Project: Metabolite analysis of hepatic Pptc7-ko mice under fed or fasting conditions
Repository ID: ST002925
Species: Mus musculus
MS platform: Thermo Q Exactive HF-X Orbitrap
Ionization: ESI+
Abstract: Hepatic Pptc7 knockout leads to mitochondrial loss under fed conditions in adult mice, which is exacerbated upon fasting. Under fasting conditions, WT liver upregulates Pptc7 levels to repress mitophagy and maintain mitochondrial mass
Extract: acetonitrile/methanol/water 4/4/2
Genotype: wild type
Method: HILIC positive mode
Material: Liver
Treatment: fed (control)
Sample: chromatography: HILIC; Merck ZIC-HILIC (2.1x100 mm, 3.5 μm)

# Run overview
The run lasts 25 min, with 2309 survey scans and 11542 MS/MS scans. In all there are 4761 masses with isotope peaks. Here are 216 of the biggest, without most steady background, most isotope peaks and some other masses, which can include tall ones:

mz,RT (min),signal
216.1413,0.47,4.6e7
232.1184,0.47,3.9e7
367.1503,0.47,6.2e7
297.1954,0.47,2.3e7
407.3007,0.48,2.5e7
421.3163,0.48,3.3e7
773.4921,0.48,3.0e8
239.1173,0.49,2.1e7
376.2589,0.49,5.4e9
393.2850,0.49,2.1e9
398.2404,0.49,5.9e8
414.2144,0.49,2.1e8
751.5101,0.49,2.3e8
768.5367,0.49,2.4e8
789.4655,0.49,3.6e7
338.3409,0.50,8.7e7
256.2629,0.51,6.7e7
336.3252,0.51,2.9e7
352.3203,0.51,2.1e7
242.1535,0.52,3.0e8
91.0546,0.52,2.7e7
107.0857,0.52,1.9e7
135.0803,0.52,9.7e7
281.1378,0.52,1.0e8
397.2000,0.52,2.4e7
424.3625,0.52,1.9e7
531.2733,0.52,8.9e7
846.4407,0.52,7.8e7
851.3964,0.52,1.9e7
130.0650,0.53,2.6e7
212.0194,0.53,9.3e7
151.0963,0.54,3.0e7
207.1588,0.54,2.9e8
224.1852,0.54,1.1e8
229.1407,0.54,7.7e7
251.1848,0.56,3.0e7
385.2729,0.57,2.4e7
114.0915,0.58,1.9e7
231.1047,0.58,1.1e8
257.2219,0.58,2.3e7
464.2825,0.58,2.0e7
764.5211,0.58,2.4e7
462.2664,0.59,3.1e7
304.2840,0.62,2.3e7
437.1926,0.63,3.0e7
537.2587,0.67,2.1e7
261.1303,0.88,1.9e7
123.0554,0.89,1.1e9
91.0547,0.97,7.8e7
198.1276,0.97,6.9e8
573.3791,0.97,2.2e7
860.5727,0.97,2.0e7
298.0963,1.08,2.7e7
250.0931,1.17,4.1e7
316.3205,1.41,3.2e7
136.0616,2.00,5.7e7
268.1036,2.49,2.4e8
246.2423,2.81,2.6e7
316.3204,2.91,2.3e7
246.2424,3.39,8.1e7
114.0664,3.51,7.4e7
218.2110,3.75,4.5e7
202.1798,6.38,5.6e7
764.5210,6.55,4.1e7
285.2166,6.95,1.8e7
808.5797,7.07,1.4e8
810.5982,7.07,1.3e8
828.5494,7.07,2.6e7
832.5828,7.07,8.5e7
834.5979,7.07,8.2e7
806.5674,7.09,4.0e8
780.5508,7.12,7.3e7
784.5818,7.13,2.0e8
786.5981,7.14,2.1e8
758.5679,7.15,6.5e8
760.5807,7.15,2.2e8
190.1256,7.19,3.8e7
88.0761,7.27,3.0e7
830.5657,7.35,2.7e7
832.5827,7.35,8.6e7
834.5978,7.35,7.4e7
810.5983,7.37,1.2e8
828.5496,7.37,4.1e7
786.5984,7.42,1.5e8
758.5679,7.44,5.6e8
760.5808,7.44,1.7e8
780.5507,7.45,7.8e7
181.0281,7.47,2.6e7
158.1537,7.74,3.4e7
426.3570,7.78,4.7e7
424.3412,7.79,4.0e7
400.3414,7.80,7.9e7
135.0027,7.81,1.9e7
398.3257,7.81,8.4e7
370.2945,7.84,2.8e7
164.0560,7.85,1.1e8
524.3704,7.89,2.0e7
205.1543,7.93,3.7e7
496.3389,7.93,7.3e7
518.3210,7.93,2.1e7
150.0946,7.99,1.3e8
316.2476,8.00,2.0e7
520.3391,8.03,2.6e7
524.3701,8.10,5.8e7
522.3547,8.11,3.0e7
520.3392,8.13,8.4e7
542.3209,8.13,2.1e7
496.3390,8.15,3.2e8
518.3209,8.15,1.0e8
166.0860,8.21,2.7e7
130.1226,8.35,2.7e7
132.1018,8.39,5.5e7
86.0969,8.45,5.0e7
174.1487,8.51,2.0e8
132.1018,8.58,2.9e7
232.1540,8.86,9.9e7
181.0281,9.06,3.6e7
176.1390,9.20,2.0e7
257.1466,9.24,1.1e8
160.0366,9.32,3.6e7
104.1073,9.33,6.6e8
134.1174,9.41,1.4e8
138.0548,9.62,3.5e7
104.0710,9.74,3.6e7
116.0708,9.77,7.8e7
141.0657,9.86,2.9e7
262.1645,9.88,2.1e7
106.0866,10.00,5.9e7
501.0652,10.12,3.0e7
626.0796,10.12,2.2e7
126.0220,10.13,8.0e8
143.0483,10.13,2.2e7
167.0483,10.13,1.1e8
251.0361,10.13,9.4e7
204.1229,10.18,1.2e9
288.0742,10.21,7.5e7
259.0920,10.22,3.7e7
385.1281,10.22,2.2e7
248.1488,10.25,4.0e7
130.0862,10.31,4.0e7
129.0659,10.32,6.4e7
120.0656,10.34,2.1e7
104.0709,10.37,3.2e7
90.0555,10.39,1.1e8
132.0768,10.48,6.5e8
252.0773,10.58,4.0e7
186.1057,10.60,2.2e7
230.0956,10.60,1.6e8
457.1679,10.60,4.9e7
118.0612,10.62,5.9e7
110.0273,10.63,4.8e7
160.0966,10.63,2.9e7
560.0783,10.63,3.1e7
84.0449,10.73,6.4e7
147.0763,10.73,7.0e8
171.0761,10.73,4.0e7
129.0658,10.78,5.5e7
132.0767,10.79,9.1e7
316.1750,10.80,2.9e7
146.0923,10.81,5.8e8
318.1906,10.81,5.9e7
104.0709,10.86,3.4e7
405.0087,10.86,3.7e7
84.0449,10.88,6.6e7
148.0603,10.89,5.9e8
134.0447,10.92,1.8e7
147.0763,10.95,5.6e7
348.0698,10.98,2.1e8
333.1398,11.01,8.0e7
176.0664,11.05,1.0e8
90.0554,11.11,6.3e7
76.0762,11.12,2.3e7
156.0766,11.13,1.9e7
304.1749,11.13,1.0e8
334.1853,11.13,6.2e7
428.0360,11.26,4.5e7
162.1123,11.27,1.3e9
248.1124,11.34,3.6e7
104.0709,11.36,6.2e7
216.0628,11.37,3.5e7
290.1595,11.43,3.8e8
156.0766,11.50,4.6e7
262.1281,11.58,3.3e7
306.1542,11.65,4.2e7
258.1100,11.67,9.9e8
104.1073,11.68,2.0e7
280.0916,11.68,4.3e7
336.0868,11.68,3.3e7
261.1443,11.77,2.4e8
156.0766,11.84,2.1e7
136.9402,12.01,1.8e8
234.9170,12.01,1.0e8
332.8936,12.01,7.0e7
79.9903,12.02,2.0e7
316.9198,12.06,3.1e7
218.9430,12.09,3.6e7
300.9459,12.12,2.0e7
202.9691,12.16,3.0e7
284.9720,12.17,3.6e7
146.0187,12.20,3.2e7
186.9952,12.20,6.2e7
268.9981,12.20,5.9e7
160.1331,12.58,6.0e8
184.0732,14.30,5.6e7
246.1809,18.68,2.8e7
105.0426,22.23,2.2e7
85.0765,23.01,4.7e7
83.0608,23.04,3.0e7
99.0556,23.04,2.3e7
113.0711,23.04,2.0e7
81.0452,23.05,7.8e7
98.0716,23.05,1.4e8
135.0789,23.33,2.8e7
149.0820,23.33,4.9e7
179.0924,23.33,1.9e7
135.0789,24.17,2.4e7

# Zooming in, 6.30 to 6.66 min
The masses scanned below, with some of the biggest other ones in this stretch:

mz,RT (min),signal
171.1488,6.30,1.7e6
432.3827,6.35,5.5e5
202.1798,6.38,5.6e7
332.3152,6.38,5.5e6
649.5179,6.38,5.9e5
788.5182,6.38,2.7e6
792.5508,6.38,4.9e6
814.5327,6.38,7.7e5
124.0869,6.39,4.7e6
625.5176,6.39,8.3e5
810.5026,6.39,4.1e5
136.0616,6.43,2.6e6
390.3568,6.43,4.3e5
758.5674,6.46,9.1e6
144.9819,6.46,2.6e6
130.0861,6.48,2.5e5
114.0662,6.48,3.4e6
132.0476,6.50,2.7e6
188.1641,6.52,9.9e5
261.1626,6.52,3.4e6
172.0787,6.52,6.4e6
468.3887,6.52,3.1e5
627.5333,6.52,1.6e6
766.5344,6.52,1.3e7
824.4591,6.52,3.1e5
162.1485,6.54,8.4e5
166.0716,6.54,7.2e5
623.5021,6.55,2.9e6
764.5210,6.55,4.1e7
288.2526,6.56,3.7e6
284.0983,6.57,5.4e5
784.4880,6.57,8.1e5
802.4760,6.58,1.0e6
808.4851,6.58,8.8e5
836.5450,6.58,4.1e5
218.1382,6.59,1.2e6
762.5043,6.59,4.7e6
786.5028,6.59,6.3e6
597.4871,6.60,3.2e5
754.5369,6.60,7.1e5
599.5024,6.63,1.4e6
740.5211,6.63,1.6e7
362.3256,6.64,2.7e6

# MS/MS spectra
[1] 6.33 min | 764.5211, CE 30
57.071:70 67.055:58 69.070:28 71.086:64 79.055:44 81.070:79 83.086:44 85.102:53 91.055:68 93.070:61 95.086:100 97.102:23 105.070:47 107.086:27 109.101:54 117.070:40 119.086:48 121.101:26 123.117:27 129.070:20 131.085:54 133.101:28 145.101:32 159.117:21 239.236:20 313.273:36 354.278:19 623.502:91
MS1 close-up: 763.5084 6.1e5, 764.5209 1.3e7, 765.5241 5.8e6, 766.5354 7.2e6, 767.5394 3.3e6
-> [M+H]+ of PE 38:6, C43H74NO8P (rule-based lipid annotation).

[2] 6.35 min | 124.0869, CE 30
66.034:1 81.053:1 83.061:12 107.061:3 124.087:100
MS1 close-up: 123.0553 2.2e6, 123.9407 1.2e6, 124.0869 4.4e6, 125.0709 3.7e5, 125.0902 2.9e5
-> The ion is C6H10N3+. Confidence 0.99.

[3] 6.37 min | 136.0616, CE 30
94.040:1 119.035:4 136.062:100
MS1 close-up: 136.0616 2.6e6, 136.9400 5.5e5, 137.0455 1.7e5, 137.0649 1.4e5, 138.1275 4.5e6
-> The ion is C5H6N5+. Confidence 1.00.

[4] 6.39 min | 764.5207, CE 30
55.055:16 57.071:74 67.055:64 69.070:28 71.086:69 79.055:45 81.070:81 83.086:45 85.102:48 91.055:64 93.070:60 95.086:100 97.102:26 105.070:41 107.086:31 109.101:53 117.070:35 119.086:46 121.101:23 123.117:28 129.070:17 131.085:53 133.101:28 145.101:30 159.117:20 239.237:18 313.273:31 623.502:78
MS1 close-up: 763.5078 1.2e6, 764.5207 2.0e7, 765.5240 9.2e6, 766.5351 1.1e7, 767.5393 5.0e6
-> Lipid: PE 38:6 (C43H74NO8P, [M+H]+).

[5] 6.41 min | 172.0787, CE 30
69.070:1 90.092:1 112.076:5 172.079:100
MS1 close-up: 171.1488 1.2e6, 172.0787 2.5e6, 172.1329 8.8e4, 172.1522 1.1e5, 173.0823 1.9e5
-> The ion is C8H14NOS+. Confidence 0.97.

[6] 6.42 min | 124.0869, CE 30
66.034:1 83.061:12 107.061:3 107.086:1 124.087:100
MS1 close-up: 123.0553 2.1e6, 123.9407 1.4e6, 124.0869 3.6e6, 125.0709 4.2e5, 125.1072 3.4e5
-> The ion is C6H10N3+. Confidence 0.99.

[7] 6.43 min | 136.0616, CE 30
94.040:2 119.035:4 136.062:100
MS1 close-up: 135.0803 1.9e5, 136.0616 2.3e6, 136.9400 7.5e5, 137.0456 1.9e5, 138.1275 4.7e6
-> The ion is C5H6N5+. Confidence 1.00.

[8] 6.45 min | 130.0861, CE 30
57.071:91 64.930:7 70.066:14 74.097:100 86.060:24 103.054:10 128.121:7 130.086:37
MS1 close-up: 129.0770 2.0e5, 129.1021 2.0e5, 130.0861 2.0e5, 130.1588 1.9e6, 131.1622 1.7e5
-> The ion is C6H12NO2+. A better scan would help confirm this. Confidence 0.97. The spectrum may be mixed.

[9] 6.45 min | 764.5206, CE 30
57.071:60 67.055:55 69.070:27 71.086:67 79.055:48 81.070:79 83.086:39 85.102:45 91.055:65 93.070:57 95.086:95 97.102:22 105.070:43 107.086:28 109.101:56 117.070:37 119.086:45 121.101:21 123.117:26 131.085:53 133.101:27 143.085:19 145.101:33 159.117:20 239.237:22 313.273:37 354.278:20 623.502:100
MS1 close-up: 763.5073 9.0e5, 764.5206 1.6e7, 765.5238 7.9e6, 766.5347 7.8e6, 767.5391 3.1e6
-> PE 38:6, C43H74NO8P, [M+H]+; phosphatidylethanolamine by its class-specific fragments. Sum composition; the individual chains are not resolved.

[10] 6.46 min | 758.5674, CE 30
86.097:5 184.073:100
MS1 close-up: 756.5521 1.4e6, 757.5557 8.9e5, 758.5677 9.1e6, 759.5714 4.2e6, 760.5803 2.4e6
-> Lipid PC 34:2 (C42H80NO8P, [M+H]+); chains and positions are not fixed. Confidence 0.99.

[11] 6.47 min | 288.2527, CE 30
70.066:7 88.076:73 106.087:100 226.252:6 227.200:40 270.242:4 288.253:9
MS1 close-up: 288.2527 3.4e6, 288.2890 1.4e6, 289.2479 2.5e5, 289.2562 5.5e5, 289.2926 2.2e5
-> Neutral formula C16H33NO3 ([M+H]+); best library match Lauryl diethanolamide, SMILES C(CO)N(CCO)C(=O)CCCCCCCCCCC. The spectrum does not place double bonds or branches. (Fatty Acyls)

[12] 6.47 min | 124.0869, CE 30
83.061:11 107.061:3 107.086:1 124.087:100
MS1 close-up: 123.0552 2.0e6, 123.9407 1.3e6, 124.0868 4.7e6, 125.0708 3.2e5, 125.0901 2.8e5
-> The ion is C6H10N3+. Confidence 1.00.

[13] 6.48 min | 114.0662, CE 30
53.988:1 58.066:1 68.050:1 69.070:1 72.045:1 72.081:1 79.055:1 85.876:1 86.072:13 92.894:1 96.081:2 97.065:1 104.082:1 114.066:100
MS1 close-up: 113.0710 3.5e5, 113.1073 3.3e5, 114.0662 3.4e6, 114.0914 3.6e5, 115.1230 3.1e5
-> Tentatively Creatinine, CN1CC(=O)NC1=N or a related isomer (C4H7N3O, [M+H]+). Confidence 0.52. Class: Carboxylic acids and derivatives.
Candidates, with the chance of each: Creatinine, CN1CC(=O)NC1=N as [M+H]+, p=26%; Creatine, CN(CC(=O)O)C(=N)N as [M+H-H2O]+, p=7%; other, p=67%

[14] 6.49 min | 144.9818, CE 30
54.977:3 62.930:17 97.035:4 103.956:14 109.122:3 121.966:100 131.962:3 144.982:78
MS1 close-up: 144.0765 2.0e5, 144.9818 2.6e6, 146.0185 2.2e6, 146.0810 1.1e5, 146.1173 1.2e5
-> Likely inorganic or metal-containing ion. Confidence 0.80.

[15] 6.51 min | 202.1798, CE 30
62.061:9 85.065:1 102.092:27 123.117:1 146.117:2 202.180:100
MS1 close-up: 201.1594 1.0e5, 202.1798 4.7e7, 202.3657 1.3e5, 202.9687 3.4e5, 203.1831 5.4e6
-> [M+H]+ of C11H23NO2, probably 4-Hydroxy-1-(2-hydroxyethyl)-2,2,6,6-tetramethylpiperidine, CC1(C)CC(O)CC(C)(C)N1CCO. Confidence 0.78. Class: Piperidines.
Candidates for C11H23NO2 [M+H]+, with the chance of each: 4-Hydroxy-1-(2-hydroxyethyl)-2,2,6,6-tetramethylpiperidine, CC1(C)CC(O)CC(C)(C)N1CCO, p=78%; 1-(2-hydroxyethyl)-2,2,5,6-tetramethylpiperidin-4-ol, CC1C(O)CC(C)(C)N(CCO)C1C, p=4%; 1-(2-hydroxyethyl)-2,2,5,5-tetramethylpiperidin-4-ol, CC1(C)CN(CCO)C(C)(C)CC1O, p=4%; other, p=14%

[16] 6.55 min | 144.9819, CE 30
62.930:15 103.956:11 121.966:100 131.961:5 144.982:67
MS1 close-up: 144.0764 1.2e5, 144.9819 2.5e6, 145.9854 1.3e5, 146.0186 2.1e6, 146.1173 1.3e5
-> Likely inorganic or metal-containing ion. Confidence 0.80.

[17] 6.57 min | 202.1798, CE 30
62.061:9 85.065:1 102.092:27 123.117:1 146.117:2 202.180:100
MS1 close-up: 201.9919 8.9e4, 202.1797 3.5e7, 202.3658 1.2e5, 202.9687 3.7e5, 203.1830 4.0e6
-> [M+H]+ of C11H23NO2, probably 4-Hydroxy-1-(2-hydroxyethyl)-2,2,6,6-tetramethylpiperidine, CC1(C)CC(O)CC(C)(C)N1CCO. Confidence 0.78. Class: Piperidines.
Candidates for C11H23NO2 [M+H]+, with the chance of each: 4-Hydroxy-1-(2-hydroxyethyl)-2,2,6,6-tetramethylpiperidine, CC1(C)CC(O)CC(C)(C)N1CCO, p=78%; 1-(2-hydroxyethyl)-2,2,5,6-tetramethylpiperidin-4-ol, CC1C(O)CC(C)(C)N(CCO)C1C, p=4%; 1-(2-hydroxyethyl)-2,2,5,5-tetramethylpiperidin-4-ol, CC1(C)CN(CCO)C(C)(C)CC1O, p=4%; other, p=14%

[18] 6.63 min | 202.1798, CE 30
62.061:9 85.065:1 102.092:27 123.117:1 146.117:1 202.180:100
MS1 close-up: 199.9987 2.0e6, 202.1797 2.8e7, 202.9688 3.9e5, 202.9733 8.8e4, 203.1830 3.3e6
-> [M+H]+ of C11H23NO2, probably 4-Hydroxy-1-(2-hydroxyethyl)-2,2,6,6-tetramethylpiperidine, CC1(C)CC(O)CC(C)(C)N1CCO. Confidence 0.78. Class: Piperidines.
Candidates for C11H23NO2 [M+H]+, with the chance of each: 4-Hydroxy-1-(2-hydroxyethyl)-2,2,6,6-tetramethylpiperidine, CC1(C)CC(O)CC(C)(C)N1CCO, p=78%; 1-(2-hydroxyethyl)-2,2,5,6-tetramethylpiperidin-4-ol, CC1C(O)CC(C)(C)N(CCO)C1C, p=4%; 1-(2-hydroxyethyl)-2,2,5,5-tetramethylpiperidin-4-ol, CC1(C)CN(CCO)C(C)(C)CC1O, p=4%; other, p=14%

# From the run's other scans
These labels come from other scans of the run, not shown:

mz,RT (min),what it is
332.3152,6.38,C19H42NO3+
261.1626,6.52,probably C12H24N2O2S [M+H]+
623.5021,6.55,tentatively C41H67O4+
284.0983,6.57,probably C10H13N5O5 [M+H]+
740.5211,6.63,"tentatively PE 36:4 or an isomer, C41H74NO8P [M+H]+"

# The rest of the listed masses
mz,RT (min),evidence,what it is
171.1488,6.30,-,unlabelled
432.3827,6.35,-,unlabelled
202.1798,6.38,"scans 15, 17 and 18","likely 4-Hydroxy-1-(2-hydroxyethyl)-2,2,6,6-tetramethylpiperidine, C11H23NO2 [M+H]+, usually a lab contaminant"
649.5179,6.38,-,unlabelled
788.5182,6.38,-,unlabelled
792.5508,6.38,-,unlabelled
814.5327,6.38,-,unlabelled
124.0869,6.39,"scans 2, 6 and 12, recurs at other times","C6H10N3+ (perhaps background, or a peak's tail)"
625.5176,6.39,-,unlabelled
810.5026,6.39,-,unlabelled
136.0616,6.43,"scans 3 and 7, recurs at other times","C5H6N5+ (perhaps background, or a peak's tail)"
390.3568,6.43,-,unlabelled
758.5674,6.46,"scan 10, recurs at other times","PC 34:2, C42H80NO8P [M+H]+ (perhaps background, or a peak's tail)"
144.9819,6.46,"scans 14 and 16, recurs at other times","probably an inorganic or metal-containing ion (perhaps background, or a peak's tail)"
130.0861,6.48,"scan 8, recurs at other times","probably C6H12NO2+ (the spectrum may be mixed) (perhaps background, or a peak's tail)"
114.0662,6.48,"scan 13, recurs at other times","tentatively Creatinine or an isomer, C4H7N3O [M+H]+ (perhaps background, or a peak's tail)"
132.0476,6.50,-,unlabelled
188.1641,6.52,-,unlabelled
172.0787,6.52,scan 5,C8H14NOS+
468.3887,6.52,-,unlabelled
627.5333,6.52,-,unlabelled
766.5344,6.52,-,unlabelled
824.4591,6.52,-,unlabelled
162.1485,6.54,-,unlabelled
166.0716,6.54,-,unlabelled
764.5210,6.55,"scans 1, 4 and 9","PE 38:6, C43H74NO8P [M+H]+"
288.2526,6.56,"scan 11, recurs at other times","putatively Lauryl diethanolamide or an isomer, C16H33NO3 [M+H]+, usually a lab contaminant (perhaps background, or a peak's tail)"
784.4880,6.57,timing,probably [M+2Na-H]+ of the molecule that gives 740.5211 (tentatively PE 36:4 or an isomer)
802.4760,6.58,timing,probably [M+K]+ of the molecule that gives 764.5210 (PE 38:6)
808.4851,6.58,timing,probably [M+2Na-H]+ of the molecule that gives 764.5210 (PE 38:6)
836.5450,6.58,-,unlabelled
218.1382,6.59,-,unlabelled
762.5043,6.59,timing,probably [M+Na]+ of the molecule that gives 740.5211 (tentatively PE 36:4 or an isomer)
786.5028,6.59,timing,probably [M+Na]+ of the molecule that gives 764.5210 (PE 38:6)
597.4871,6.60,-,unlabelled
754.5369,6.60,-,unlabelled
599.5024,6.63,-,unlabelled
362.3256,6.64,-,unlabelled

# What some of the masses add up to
- At 6.55 min, 4 masses probably come from one molecule, PE 38:6 (C43H74NO8P): 764.5210 [M+H]+, 786.5028 [M+Na]+, 802.4760 [M+K]+ and 808.4851 [M+2Na-H]+.
- At 6.63 min, 3 masses probably come from one molecule, tentatively PE 36:4 or an isomer (C41H74NO8P): 740.5211 [M+H]+, 762.5043 [M+Na]+ and 784.4880 [M+2Na-H]+.